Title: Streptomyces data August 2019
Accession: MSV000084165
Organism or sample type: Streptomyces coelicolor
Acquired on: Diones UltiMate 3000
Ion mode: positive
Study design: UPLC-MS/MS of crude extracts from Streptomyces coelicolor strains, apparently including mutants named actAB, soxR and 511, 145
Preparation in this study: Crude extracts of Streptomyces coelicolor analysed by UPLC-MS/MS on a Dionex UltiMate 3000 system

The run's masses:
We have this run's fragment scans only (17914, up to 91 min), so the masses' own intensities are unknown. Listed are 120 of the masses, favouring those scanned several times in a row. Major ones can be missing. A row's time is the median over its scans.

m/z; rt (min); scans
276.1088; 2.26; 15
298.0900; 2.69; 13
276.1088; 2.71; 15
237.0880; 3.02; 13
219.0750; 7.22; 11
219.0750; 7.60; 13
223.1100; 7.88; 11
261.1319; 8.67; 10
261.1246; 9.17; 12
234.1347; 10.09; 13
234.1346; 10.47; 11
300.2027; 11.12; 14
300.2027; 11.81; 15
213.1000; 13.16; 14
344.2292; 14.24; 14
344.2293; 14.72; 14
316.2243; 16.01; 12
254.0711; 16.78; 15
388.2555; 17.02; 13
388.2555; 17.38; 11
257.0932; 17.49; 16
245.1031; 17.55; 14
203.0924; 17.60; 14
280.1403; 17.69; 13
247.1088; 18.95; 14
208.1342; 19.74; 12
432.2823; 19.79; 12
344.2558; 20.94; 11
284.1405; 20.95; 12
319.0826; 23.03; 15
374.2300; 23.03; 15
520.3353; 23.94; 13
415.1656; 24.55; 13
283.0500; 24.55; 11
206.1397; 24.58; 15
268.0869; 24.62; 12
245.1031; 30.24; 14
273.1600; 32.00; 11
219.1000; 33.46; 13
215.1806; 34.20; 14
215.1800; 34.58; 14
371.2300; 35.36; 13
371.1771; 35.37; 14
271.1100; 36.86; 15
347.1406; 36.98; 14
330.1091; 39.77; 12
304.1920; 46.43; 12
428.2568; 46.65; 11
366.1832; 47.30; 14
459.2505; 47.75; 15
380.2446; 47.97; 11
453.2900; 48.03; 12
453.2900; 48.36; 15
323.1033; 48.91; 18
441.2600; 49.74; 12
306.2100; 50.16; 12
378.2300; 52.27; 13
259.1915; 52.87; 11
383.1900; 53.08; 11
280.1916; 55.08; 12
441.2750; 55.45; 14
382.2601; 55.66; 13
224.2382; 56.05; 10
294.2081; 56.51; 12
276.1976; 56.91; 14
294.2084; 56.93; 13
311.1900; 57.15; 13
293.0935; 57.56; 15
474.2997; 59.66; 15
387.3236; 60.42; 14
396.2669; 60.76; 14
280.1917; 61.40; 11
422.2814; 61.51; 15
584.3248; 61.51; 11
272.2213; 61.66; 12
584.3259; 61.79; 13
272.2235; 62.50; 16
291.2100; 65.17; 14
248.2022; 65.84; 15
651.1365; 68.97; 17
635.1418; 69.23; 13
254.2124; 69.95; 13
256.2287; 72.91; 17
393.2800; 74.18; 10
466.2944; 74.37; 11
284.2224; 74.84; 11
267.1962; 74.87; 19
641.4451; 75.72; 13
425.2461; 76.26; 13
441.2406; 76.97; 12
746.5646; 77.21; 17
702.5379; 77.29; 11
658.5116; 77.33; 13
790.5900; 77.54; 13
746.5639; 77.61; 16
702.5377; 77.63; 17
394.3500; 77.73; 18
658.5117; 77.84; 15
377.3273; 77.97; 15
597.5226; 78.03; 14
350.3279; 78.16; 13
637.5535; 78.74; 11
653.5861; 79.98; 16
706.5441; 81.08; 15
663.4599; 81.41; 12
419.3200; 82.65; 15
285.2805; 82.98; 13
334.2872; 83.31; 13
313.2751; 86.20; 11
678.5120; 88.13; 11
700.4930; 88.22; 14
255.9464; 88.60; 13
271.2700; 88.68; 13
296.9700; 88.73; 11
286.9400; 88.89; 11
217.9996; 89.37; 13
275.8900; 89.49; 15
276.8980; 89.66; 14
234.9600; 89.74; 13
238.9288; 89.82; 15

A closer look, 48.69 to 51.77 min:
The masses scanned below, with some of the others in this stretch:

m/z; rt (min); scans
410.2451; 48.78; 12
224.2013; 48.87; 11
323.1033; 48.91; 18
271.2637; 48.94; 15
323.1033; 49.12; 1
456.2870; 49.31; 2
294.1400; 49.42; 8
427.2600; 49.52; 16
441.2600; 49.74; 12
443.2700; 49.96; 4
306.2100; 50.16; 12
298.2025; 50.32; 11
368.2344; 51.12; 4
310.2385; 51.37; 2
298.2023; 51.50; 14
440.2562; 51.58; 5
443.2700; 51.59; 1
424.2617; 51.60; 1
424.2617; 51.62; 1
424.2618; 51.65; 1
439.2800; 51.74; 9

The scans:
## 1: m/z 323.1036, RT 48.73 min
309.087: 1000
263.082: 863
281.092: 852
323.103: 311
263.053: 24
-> Mass differences fit C2H2O to 281.092, C2H4O2 to 263.082.

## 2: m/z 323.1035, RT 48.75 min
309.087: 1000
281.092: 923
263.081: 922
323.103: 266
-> Formula candidates: C14H21NaO5P+, score 0.38. Mass differences fit C2H2O to 281.092, C2H4O2 to 263.081.

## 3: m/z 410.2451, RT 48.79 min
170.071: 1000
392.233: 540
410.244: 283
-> Ion C24H32N3O3+, likely [M+H]+ of C24H31N3O3; structure open. This scan alone may not settle the call.
Peak formulas, by exact mass: m/z 410.244 C24H32N3O3+ (precursor); m/z 170.071 C10H8N3+

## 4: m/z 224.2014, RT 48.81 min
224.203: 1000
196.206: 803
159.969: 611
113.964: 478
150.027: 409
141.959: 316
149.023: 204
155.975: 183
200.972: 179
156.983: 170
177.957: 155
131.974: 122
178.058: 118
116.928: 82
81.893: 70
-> Ion formula probably C14H26NO+. May be an in-source fragment.

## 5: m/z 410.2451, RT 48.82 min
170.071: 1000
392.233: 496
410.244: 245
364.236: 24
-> Ion C24H32N3O3+, likely [M+H]+ of C24H31N3O3; structure open. This scan alone may not settle the call.
Peak formulas, by exact mass: m/z 410.244 C24H32N3O3+ (precursor); m/z 170.071 C10H8N3+

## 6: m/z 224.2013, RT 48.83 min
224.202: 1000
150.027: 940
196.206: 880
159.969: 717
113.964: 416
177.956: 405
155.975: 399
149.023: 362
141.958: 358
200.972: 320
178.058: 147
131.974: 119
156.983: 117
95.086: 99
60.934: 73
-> Ion formula C14H26NO+; adduct and structure open. May be an in-source fragment.

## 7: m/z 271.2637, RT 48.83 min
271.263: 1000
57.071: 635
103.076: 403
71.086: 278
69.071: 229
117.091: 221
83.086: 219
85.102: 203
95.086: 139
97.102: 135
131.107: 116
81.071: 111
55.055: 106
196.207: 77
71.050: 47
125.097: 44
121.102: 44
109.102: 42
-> By mass alone: 131.107 C7H15O2+, 117.091 C6H13O2+, 103.076 C5H11O2+, 97.102 C7H13+, 85.102 C6H13+, 83.086 C6H11+, 71.086 C5H11+, 71.050 C4H7O+.

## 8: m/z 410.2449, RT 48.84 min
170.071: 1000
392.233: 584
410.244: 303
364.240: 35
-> Ion C24H32N3O3+, likely [M+H]+ of C24H31N3O3; structure open. This scan alone may not settle the call.
Peak formulas, by exact mass: m/z 410.244 C24H32N3O3+ (precursor); m/z 170.071 C10H8N3+

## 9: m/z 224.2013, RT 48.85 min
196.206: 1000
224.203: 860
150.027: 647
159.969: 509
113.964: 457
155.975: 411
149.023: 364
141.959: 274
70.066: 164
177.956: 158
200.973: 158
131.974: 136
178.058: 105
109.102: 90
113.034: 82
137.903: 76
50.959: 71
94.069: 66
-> Ion formula C14H26NO+; adduct and structure open. May be an in-source fragment.

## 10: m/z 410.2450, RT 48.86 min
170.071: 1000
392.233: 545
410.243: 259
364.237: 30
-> Ion C24H32N3O3+, likely [M+H]+ of C24H31N3O3; structure open. This scan alone may not settle the call.
Peak formulas, by exact mass: m/z 410.243 C24H32N3O3+ (precursor); m/z 170.071 C10H8N3+

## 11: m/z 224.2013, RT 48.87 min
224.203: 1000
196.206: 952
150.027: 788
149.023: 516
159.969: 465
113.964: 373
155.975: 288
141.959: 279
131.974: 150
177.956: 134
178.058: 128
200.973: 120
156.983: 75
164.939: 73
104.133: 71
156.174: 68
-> Ion formula probably C14H26NO+. The call may need more than this one scan.

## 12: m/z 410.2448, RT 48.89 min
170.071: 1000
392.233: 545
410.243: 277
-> Ion C24H32N3O3+, likely [M+H]+ of C24H31N3O3; structure open. This scan alone may not settle the call.
Peak formulas, by exact mass: m/z 410.243 C24H32N3O3+ (precursor); m/z 170.071 C10H8N3+

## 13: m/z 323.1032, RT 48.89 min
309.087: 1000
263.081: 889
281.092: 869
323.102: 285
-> Mass differences fit C2H2O to 281.092, C2H4O2 to 263.081.

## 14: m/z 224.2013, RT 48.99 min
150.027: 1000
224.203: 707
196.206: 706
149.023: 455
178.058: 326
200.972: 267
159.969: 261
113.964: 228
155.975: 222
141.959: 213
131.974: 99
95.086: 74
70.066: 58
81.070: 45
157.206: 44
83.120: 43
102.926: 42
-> Mass differences fit CO to 196.206. By mass alone: 95.086 C7H11+.

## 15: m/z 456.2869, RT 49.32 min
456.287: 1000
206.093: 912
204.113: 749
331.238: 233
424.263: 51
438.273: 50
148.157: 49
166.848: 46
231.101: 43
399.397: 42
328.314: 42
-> Formula candidates: C22H44NNaO5P+, score 0.25. By mass alone: 148.157 C5H18N5+.

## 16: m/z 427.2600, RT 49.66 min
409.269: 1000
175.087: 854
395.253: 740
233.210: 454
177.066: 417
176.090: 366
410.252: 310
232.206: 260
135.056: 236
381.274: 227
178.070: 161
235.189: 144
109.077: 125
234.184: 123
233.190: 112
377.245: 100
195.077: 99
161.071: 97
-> By mass alone: 109.077 C6H9N2+.

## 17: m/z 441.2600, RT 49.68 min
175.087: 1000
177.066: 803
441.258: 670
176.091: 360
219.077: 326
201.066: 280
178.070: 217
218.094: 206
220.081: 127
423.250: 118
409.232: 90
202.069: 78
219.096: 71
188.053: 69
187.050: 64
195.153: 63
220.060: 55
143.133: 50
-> Ion formula probably C25H34N3O4+. What was isolated is the M+1 isotope of that ion.

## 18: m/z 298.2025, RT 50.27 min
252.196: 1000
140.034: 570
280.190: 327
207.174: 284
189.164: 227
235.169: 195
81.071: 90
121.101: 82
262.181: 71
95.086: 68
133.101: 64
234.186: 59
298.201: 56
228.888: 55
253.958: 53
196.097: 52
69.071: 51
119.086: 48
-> Ion formula C16H28NO4+; adduct and structure open.

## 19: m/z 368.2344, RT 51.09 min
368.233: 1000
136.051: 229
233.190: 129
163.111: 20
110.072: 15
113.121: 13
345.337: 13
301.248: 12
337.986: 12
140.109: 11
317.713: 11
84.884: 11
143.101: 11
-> Formula candidates: C22H30N3O2+, score 0.64. The first would be C22H29N3O2 as [M+H]+. If C22H30N3O2+: fragment formulas: 136.051 C6H6N3O+, 110.072 C5H8N3+.

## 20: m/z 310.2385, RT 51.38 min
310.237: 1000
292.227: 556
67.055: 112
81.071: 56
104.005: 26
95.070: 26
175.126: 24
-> Mass differences fit H2O to 292.227. By mass alone: 81.071 C6H9+.

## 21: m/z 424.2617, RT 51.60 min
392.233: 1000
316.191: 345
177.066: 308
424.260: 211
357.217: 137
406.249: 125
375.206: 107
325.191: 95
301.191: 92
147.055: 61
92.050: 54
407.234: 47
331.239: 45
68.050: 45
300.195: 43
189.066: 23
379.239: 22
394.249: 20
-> Ion formula C25H34N3O3+; adduct and structure open. This scan alone may not settle the call.

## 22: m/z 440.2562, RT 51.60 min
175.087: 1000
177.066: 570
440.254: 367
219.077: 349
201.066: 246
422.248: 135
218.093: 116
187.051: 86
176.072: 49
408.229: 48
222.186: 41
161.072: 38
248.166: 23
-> Ion formula probably C25H34N3O4+.
Peak formulas, by exact mass: m/z 440.254 C25H34N3O4+ (precursor); m/z 408.229 C24H30N3O3+ (CH4O lost); m/z 222.186 C14H24NO+; m/z 218.093 C11H12N3O2+; m/z 201.066 C11H9N2O2+; m/z 187.051 C10H7N2O2+; m/z 177.066 C9H9N2O2+; m/z 176.072 C10H10NO2+; m/z 175.087 C10H11N2O+

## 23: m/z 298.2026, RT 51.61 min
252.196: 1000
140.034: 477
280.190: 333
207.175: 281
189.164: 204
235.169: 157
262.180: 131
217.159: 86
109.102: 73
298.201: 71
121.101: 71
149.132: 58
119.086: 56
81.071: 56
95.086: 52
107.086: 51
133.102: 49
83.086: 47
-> Ion formula C16H28NO4+; adduct and structure open.

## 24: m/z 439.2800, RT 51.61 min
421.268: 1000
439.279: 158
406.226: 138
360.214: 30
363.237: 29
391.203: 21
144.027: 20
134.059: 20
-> Formula candidates: C27H39N2OS+, score 0.25.

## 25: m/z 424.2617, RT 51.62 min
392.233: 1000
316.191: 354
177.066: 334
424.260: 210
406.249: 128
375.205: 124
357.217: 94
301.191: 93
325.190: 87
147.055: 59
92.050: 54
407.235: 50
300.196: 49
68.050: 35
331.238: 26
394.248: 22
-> Ion formula C25H34N3O3+; adduct and structure open. This scan alone may not settle the call.

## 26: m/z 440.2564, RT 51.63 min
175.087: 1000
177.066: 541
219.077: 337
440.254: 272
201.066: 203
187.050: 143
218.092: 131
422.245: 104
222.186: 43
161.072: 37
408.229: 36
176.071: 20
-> Ion formula probably C25H34N3O4+.
Peak formulas, by exact mass: m/z 440.254 C25H34N3O4+ (precursor); m/z 422.245 C25H32N3O3+ (H2O lost); m/z 222.186 C14H24NO+; m/z 201.066 C11H9N2O2+; m/z 177.066 C9H9N2O2+; m/z 175.087 C10H11N2O+

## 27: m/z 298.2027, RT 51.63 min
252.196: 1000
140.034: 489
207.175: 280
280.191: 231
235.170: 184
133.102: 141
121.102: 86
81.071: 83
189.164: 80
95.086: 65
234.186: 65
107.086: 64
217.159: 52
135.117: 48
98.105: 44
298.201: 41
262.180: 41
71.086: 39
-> Ion formula C16H28NO4+; adduct and structure open.

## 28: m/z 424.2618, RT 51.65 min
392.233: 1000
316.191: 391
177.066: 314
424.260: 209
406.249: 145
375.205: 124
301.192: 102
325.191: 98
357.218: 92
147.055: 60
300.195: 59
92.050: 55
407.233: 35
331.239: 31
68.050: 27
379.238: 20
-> Ion formula C25H34N3O3+; adduct and structure open. This scan alone may not settle the call.

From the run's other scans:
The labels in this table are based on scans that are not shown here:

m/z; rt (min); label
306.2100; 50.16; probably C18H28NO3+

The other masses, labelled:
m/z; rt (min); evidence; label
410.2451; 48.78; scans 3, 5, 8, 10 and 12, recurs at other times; probably C24H31N3O3 [M+H]+ (perhaps background, or a peak's tail)
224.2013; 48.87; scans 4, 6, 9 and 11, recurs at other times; tentatively C14H26NO+ (perhaps background, or a peak's tail)
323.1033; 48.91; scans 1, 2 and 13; no label
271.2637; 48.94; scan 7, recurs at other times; no label (perhaps background, or a peak's tail)
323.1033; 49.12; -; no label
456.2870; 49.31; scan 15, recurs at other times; no label (perhaps background, or a peak's tail)
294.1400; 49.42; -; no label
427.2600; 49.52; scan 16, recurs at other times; no label (perhaps background, or a peak's tail)
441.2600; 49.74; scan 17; perhaps an isotope peak of C25H34N3O4+
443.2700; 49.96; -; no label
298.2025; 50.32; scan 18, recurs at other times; probably C16H28NO4+ (perhaps background, or a peak's tail)
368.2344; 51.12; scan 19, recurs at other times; no label (perhaps background, or a peak's tail)
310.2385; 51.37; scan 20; no label
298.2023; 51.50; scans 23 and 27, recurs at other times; probably C16H28NO4+ (perhaps background, or a peak's tail)
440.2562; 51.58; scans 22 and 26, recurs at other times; tentatively C25H34N3O4+ (perhaps background, or a peak's tail)
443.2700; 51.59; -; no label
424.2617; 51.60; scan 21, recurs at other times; probably C25H34N3O3+ (perhaps background, or a peak's tail)
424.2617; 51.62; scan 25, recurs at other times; probably C25H34N3O3+ (perhaps background, or a peak's tail)
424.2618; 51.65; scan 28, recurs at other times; probably C25H34N3O3+ (perhaps background, or a peak's tail)
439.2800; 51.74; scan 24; no label